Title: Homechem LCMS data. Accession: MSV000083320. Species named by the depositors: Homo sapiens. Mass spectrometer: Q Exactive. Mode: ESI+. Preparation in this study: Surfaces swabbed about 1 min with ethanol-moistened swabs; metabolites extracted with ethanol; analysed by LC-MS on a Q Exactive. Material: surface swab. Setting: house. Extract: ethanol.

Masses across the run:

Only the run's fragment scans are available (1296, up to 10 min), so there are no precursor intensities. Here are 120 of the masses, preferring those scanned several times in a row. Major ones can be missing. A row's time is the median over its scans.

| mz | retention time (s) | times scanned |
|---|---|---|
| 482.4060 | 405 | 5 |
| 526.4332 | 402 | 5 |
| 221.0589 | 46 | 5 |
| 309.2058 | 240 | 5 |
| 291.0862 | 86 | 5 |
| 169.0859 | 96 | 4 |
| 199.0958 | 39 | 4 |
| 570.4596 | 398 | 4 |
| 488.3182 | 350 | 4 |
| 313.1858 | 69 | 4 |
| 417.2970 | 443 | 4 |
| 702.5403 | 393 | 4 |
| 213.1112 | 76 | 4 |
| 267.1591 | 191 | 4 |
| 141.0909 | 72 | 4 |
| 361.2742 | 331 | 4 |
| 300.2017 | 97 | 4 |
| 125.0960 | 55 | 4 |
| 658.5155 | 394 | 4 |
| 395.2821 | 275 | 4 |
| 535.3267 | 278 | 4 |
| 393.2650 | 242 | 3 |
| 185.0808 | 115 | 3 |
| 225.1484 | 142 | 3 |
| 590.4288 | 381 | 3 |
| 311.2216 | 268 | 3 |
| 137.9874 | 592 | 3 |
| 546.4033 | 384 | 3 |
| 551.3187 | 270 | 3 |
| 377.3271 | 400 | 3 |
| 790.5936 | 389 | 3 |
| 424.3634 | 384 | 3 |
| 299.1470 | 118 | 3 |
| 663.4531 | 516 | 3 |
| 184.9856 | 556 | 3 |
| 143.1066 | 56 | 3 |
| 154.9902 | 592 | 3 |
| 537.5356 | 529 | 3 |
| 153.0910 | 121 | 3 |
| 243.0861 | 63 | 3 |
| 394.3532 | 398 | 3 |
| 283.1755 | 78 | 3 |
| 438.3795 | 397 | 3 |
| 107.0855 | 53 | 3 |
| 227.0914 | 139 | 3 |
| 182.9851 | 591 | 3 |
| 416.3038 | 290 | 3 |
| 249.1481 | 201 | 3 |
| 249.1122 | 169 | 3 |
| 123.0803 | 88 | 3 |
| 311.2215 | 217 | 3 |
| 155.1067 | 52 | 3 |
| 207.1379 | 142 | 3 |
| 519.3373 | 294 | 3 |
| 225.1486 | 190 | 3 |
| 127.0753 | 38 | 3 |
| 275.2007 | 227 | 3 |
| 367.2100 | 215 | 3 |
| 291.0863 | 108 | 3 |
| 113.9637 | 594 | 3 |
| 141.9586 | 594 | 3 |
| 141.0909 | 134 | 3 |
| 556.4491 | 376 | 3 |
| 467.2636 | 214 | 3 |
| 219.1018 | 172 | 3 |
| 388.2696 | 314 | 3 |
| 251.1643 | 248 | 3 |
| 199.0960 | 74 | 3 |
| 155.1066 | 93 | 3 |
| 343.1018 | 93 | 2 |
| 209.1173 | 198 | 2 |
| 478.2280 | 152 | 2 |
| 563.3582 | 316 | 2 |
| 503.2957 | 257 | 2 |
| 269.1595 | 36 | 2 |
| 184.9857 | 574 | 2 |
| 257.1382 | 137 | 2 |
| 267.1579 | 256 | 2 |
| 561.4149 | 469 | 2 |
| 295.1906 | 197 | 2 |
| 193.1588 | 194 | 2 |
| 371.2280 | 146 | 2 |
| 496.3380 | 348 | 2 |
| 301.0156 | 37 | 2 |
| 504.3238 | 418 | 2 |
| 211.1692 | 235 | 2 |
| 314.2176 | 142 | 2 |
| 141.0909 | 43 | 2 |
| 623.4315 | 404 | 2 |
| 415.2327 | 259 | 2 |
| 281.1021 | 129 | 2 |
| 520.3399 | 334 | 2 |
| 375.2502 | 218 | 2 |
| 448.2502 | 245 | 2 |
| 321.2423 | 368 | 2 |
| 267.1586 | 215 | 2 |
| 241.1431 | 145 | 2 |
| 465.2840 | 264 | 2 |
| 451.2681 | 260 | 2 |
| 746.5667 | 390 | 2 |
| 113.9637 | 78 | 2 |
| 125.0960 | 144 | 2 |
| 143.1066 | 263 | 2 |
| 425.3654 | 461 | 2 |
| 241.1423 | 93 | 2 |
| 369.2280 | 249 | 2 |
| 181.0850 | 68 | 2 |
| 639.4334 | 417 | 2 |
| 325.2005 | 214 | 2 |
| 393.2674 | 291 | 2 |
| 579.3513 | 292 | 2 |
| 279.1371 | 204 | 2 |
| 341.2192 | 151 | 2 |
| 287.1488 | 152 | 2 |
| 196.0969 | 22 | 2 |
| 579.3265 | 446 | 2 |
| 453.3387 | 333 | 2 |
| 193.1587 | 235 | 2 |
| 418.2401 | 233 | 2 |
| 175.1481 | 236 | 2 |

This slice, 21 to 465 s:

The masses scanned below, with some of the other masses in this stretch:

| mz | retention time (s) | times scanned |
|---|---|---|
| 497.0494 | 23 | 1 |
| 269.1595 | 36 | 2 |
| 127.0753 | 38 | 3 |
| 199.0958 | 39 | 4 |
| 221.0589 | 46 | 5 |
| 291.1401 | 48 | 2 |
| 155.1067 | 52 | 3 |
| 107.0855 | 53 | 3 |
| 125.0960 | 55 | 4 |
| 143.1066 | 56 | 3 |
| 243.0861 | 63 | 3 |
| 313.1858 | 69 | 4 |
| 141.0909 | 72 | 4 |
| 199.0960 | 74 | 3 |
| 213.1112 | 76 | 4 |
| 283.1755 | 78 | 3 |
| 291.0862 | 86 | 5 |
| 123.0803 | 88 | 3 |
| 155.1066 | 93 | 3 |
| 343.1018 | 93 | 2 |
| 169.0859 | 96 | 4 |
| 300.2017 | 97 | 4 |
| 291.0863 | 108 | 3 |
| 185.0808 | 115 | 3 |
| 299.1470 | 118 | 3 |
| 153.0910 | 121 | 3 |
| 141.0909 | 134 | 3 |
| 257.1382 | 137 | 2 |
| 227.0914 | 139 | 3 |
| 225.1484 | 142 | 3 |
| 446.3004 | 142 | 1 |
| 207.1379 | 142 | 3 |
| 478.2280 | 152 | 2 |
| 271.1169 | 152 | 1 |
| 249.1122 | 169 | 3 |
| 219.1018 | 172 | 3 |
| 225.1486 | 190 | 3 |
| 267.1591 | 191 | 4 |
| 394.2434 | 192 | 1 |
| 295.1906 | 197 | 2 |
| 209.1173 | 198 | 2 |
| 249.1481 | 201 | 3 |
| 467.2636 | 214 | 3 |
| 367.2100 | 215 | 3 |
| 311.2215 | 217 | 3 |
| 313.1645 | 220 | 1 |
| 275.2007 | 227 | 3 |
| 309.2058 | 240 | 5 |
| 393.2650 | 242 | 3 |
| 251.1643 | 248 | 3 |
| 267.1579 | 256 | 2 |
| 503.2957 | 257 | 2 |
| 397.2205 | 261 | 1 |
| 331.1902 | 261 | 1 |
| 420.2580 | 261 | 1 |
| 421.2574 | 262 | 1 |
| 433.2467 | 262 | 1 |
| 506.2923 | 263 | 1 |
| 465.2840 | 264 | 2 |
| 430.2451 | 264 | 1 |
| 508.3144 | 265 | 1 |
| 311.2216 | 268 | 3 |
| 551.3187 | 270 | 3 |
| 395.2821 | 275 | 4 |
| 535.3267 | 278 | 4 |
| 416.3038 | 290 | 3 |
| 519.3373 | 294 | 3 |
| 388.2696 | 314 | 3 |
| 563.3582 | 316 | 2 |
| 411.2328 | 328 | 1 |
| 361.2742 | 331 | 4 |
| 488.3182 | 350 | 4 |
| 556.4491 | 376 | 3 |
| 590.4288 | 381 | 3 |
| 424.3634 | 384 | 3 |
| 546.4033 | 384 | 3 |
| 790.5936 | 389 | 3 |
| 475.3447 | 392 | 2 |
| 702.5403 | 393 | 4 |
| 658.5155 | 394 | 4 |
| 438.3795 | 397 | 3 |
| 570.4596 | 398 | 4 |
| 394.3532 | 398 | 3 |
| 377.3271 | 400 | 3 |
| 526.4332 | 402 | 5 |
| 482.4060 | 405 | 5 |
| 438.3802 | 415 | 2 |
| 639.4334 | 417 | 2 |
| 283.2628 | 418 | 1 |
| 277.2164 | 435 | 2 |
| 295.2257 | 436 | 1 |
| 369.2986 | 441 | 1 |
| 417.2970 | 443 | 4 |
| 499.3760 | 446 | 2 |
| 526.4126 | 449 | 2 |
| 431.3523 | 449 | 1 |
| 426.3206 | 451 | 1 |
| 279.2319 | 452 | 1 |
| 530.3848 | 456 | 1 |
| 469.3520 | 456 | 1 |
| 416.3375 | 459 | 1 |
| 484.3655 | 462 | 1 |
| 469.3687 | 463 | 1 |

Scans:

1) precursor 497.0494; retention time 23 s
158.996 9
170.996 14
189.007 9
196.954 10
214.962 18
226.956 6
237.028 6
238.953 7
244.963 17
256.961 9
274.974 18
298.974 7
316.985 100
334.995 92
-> Likely iron adduct ion: FeC18H21N2O11+. Confidence 0.63.

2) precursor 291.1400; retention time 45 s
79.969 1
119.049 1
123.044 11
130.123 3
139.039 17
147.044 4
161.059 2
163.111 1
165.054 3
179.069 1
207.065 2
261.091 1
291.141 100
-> Fragments with one fitting formula: 123.044 C7H7O2+.

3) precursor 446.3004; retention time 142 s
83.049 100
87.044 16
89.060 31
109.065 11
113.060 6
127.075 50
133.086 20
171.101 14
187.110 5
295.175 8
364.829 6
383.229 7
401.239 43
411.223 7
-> Fragments with one fitting formula: 133.086 C6H13O3+, 127.075 C7H11O2+, 89.060 C4H9O2+, 87.044 C4H7O2+, 83.049 C5H7O+.

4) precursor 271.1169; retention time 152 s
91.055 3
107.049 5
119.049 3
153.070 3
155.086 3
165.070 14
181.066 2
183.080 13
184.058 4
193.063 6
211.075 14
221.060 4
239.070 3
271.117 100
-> Likely calcium adduct ion: CaC11H23N2OS+. Confidence 0.51.

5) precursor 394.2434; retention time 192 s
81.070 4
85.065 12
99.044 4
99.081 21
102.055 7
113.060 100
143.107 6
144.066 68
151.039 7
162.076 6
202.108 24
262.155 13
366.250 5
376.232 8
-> Best ion formula, uncertain: C18H36NO8+. This ion alone may not settle the call. Confidence 0.66.

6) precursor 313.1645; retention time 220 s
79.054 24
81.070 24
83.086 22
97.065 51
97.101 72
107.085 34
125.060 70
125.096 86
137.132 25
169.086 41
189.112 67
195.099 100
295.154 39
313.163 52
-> Losses from the precursor: H2O to 295.154, C6H8O6 to 137.132. Ion C16H25O6+, likely [M+H]+ of C16H24O6; structure open. Confidence 0.82.

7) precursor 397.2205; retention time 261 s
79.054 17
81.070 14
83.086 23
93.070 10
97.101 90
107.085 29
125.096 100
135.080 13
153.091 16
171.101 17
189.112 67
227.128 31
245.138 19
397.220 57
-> Best ion formula, uncertain: C21H33O7+. This ion alone may not settle the call. Confidence 0.60.

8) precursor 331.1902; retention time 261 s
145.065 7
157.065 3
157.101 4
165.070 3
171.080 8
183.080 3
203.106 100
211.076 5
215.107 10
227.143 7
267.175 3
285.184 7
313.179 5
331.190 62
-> Assigned product ions: 285.184 C19H25O2+, 227.143 C16H19O+, 215.107 C14H15O2+, 203.106 C13H15O2+, 171.080 C12H11O+, 145.065 C10H9O+. [M+H]+ of C20H26O4; a weak lead is 15-Hydroxy-7-oxodehydroabietic acid, CC(C)(O)c1ccc2c(c1)C(=O)CC1C(C)(C(=O)O)CCCC21C or something close to it. Confidence 0.57.
Structure candidates for C20H26O4 [M+H]+, most likely first:
- 15-Hydroxy-7-oxodehydroabietic acid, CC(C)(O)c1ccc2c(c1)C(=O)CC1C(C)(C(=O)O)CCCC21C (0.40)
- something else (0.60)

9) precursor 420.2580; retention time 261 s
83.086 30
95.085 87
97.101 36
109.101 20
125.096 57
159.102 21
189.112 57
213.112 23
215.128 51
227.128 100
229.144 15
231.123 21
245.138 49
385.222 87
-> Losses from the precursor: H2O + NH3 to 385.222. Assigned ions: 385.222 C20H33O7+, 227.128 C12H19O4+, 125.096 C8H13O+, 95.085 C7H11+. Best ion formula, uncertain: C20H38NO8+.

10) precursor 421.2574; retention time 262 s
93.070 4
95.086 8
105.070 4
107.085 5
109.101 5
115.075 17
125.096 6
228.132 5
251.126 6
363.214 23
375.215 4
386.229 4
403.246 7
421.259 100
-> Losses from the precursor: H2O to 403.246, C2H6O to 375.215. Fragments with one fitting formula: 125.096 C8H13O+, 115.075 C6H11O2+, 109.101 C8H13+, 107.085 C8H11+, 95.086 C7H11+.

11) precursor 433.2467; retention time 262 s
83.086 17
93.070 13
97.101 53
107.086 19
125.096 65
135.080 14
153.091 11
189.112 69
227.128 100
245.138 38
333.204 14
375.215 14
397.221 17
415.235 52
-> Likely magnesium adduct ion: MgC18H39N3O5S+. Confidence 0.54.

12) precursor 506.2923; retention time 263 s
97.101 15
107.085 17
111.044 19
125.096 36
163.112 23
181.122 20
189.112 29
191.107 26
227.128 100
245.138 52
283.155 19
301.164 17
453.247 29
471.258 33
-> Fragments with one fitting formula: 163.112 C11H15O+, 125.096 C8H13O+, 111.044 C6H7O2+, 107.085 C8H11+, 97.101 C7H13+. Candidate ion formulas, none certain: C28H44NO5S+ 0.35.

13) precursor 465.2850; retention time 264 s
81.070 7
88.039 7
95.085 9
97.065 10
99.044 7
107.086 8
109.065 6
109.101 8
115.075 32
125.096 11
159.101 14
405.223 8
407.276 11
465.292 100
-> Fragments with one fitting formula: 159.101 C8H15O3+, 125.096 C8H13O+, 115.075 C6H11O2+, 97.065 C6H9O+, 95.085 C7H11+.

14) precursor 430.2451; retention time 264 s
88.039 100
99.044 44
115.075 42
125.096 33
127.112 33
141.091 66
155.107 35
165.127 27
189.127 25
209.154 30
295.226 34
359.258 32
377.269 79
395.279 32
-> Fragments with one fitting formula: 155.107 C9H15O2+, 141.091 C8H13O2+, 115.075 C6H11O2+, 99.044 C5H7O2+, 88.039 C3H6NO2+.

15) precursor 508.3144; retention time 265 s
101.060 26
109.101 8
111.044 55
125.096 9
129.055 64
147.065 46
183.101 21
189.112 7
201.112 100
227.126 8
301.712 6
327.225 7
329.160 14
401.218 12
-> [M+NH4]+ of C24H42O10, probably O=C(CCCCC(=O)OCCCCOC(=O)CCCCC(=O)OCCCCO)OCCCCO. Confidence 0.77. Likely class: Carboxylic acids and derivatives.
Structure candidates for C24H42O10 [M+NH4]+, most likely first:
- O=C(CCCCC(=O)OCCCCOC(=O)CCCCC(=O)OCCCCO)OCCCCO (0.77)
- something else (0.23)

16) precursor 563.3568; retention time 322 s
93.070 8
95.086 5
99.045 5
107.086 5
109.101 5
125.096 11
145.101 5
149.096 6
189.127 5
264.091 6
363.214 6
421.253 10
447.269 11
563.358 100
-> Best ion formula, uncertain: C32H51O8+. A better scan would help confirm this. Confidence 0.75.

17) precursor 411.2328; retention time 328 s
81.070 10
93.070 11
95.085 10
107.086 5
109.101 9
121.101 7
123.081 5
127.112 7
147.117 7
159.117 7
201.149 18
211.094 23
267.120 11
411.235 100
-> Fragments: 267.120 C12H20NaO5+, 211.094 C9H16NaO4+, 201.149 C11H21O3+, 93.070 C7H9+. Best ion formula, uncertain: C20H36NaO7+.

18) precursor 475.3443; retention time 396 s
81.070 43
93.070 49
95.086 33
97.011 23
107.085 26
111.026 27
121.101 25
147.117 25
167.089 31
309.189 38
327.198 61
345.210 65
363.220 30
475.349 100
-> Fragments with one fitting formula: 147.117 C11H15+, 107.085 C8H11+, 95.086 C7H11+, 93.070 C7H9+, 81.070 C6H9+. Candidate ion formulas, none certain: C26H51O5S+ 0.31.

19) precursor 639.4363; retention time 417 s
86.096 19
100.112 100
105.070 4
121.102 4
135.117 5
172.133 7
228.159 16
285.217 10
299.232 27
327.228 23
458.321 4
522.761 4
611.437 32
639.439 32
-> Ion C33H59N4O8+, likely [M+H]+ of C33H58N4O8; structure open. Confidence 0.98. Likely class: Peptidomimetics.

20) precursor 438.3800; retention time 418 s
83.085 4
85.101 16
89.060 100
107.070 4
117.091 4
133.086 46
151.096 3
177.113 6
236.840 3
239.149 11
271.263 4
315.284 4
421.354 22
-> Ion C23H52NO6+, likely [M+NH4]+ of C23H48O6; structure open. Confidence 0.98. Likely class: Organooxygen compounds.

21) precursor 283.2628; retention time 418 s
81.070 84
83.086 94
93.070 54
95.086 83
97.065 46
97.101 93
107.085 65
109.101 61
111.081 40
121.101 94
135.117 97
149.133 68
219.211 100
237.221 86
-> [M+H]+ of C18H34O2. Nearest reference: FA 18:1; the fit is partial. (fatty acid)

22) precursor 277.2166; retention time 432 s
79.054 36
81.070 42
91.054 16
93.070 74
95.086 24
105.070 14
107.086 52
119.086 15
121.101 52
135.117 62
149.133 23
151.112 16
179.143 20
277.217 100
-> Composition C18H29O2+; not identified further. Confidence 1.00.

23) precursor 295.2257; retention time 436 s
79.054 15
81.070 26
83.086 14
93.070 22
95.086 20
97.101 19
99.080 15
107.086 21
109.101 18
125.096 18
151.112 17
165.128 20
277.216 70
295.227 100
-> Composition C18H31O3+; not identified further. Confidence 1.00. Likely class: Fatty Acyls.

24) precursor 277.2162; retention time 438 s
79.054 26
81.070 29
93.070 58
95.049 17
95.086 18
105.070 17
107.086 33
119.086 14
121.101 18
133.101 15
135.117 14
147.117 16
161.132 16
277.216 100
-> Assigned product ions: 107.086 C8H11+, 93.070 C7H9+, 81.070 C6H9+. Composition C18H29O2+; not identified further. Confidence 1.00.

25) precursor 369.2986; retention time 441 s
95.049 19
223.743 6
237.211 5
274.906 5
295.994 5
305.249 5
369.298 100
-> Best ion formula, uncertain: C22H41O4+. A better scan would help confirm this. Confidence 0.90.

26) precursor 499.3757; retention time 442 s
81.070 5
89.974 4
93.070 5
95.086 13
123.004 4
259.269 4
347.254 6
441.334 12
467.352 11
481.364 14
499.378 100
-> Best ion formula, uncertain: C30H52NaO4+. Confidence 0.88.

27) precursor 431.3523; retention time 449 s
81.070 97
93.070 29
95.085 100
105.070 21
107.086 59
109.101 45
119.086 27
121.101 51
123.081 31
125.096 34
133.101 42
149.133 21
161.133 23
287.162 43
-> Peaks explained: 107.086 C8H11+, 95.085 C7H11+, 81.070 C6H9+. Composition C28H47O3+; not identified further. Confidence 0.98.

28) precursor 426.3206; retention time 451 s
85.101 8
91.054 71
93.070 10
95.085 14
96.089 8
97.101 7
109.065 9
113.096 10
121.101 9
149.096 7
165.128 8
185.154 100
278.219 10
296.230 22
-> Peaks explained: 185.154 C11H21O2+, 95.085 C7H11+, 91.054 C7H7+. Best ion formula, uncertain: C24H44NO5+. Confidence 0.79.

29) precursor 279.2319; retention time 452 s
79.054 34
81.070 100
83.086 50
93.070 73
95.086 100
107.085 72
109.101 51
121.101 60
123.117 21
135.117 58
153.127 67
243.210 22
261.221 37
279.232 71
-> Composition C18H31O2+; not identified further. Confidence 1.00. Likely class: Fatty Acyls.

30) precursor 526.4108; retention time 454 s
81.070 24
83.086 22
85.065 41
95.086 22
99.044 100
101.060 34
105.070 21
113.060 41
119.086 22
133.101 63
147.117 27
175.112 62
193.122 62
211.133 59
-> Fragment formulas: 133.101 C10H13+, 99.044 C5H7O2+. Ion C30H56NO6+, likely [M+NH4]+ of C30H52O6; structure open. Confidence 0.88.

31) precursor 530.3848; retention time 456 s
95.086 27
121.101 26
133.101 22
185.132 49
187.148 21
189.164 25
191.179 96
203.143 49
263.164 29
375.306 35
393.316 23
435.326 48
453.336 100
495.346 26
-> Fragment formulas: 453.336 C30H45O3+, 203.143 C14H19O+, 191.179 C14H23+, 185.132 C14H17+. Composition C32H52NO5+; not identified further. Confidence 0.98.

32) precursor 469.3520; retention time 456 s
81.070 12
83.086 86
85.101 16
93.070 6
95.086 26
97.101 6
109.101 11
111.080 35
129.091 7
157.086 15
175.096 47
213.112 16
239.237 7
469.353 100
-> Best ion formula, uncertain: C27H49O6+. Confidence 0.88.

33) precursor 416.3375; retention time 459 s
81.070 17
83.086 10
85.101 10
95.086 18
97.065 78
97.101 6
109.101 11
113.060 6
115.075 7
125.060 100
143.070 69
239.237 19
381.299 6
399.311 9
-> Composition C23H46NO5+; not identified further. Confidence 1.00. Likely class: Fatty Acyls.

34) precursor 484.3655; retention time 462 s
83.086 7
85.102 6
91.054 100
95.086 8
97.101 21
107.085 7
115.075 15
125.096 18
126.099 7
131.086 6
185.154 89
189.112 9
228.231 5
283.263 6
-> Fragments with one fitting formula: 125.096 C8H13O+, 115.075 C6H11O2+, 97.101 C7H13+, 95.086 C7H11+, 91.054 C7H7+.

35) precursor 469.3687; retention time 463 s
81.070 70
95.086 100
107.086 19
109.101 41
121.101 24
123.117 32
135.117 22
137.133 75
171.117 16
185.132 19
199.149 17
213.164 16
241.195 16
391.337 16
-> Composition C31H49O3+; not identified further. Confidence 1.00.

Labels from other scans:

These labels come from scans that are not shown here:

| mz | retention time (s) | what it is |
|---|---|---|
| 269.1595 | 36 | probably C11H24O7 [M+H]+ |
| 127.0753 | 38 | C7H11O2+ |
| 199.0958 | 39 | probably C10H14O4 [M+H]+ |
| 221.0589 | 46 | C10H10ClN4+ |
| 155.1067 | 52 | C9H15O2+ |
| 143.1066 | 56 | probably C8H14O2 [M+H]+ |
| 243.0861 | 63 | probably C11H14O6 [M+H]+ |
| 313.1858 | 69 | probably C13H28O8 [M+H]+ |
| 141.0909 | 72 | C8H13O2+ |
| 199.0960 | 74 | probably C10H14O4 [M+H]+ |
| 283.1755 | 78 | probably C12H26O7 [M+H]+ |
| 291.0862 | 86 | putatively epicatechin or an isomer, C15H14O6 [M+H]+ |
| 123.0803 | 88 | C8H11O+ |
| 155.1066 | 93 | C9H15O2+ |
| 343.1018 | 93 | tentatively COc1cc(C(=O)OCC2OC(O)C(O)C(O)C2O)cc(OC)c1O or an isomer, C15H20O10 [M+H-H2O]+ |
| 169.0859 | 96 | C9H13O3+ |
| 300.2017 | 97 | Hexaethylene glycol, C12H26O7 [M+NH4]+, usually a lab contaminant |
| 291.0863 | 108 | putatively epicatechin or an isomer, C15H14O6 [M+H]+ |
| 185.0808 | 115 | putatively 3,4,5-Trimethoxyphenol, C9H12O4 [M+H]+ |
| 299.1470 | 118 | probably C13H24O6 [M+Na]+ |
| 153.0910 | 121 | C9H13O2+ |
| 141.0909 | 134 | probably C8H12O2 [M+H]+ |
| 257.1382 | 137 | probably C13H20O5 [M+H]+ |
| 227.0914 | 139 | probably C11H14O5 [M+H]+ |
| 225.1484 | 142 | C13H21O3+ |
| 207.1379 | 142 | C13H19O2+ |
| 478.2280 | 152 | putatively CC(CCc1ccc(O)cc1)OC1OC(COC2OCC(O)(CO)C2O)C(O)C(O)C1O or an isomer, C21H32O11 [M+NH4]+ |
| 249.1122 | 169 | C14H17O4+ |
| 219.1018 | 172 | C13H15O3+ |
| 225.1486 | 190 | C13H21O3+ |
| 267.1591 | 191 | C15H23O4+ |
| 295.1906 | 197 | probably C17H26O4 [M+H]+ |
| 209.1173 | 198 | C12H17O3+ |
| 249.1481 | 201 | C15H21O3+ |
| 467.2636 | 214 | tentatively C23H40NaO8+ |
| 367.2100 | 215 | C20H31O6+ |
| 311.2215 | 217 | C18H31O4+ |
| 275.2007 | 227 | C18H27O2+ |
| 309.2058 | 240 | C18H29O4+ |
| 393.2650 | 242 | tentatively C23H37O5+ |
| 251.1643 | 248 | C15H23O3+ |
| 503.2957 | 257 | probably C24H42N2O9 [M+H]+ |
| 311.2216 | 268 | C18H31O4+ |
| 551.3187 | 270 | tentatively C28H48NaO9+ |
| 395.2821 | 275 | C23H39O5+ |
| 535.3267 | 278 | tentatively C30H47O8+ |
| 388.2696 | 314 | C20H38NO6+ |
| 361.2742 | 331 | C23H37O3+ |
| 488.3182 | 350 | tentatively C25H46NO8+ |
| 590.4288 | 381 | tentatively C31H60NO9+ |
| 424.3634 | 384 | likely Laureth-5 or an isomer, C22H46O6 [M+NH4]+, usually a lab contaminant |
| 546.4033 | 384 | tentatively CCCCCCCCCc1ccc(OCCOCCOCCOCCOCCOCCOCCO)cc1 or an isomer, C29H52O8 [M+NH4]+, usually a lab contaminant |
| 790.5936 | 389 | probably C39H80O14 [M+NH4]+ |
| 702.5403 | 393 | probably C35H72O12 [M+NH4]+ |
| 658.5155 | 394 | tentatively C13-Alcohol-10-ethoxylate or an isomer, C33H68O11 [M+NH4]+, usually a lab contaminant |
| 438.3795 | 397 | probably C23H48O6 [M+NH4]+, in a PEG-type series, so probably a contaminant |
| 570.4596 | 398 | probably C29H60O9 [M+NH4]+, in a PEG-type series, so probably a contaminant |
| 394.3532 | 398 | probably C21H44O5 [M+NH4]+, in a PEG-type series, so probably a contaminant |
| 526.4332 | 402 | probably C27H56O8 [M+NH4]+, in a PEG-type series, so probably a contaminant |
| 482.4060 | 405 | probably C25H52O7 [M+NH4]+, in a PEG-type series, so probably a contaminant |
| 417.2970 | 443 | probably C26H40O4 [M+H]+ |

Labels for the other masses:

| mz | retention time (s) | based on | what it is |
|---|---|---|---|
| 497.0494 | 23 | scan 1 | probably an iron adduct ion |
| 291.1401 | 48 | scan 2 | unknown |
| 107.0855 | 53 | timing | probably [M+H-2H2O]+ of the molecule that gives 143.1066 (C8H14O2) |
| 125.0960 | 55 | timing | probably [M+H-H2O]+ of the molecule that gives 143.1066 (C8H14O2) |
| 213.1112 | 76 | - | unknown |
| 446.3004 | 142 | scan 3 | unknown |
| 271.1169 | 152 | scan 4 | probably a calcium adduct ion |
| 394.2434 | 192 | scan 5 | tentatively C18H36NO8+ |
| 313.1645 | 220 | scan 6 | probably C16H24O6 [M+H]+ |
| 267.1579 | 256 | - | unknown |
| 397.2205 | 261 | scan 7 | tentatively C21H33O7+ |
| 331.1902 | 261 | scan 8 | tentatively 15-Hydroxy-7-oxodehydroabietic acid or an isomer, C20H26O4 [M+H]+ |
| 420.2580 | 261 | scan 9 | tentatively C20H38NO8+ |
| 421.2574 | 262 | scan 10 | unknown |
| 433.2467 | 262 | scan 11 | probably a magnesium adduct ion |
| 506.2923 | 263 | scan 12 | unknown |
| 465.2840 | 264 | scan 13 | unknown |
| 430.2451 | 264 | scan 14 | unknown |
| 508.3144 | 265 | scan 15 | likely O=C(CCCCC(=O)OCCCCOC(=O)CCCCC(=O)OCCCCO)OCCCCO, C24H42O10 [M+NH4]+, usually a lab contaminant |
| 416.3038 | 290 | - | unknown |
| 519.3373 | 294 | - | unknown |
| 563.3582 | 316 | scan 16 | tentatively C32H51O8+ |
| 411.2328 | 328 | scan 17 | tentatively C20H36NaO7+ |
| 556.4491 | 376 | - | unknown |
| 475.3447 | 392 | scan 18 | unknown |
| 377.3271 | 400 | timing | probably [M+H]+ of the molecule that gives 394.3532 (C21H44O5), in a PEG-type series, so probably a contaminant |
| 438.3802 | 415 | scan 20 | probably C23H48O6 [M+NH4]+, in a PEG-type series, so probably a contaminant |
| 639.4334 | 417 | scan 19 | probably C33H58N4O8 [M+H]+ |
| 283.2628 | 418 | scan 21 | tentatively FA 18:1 or an isomer, C18H34O2 [M+H]+ |
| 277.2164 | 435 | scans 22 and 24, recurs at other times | C18H29O2+ (perhaps background, or a peak's tail) |
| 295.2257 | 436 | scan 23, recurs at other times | C18H31O3+ (perhaps background, or a peak's tail) |
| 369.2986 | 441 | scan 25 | tentatively C22H41O4+ |
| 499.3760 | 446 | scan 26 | tentatively C30H52NaO4+ |
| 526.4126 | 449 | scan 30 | probably C30H52O6 [M+NH4]+ |
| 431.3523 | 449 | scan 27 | C28H47O3+ |
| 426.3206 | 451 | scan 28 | tentatively C24H44NO5+ |
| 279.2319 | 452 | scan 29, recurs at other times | C18H31O2+ (perhaps background, or a peak's tail) |
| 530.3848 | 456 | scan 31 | C32H52NO5+ |
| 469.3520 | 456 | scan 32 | tentatively C27H49O6+ |
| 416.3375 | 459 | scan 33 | C23H46NO5+ |
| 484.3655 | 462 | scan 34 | unknown |
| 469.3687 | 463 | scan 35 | C31H49O3+ |

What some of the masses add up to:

- At 56 s, 3 masses probably come from one molecule, C8H14O2: 143.1066 [M+H]+, 125.0960 [M+H-H2O]+ and 107.0855 [M+H-2H2O]+.
- At 398 s, 2 masses probably come from one molecule, C21H44O5, in a PEG-type series, so probably a contaminant: 394.3532 [M+NH4]+ and 377.3271 [M+H]+.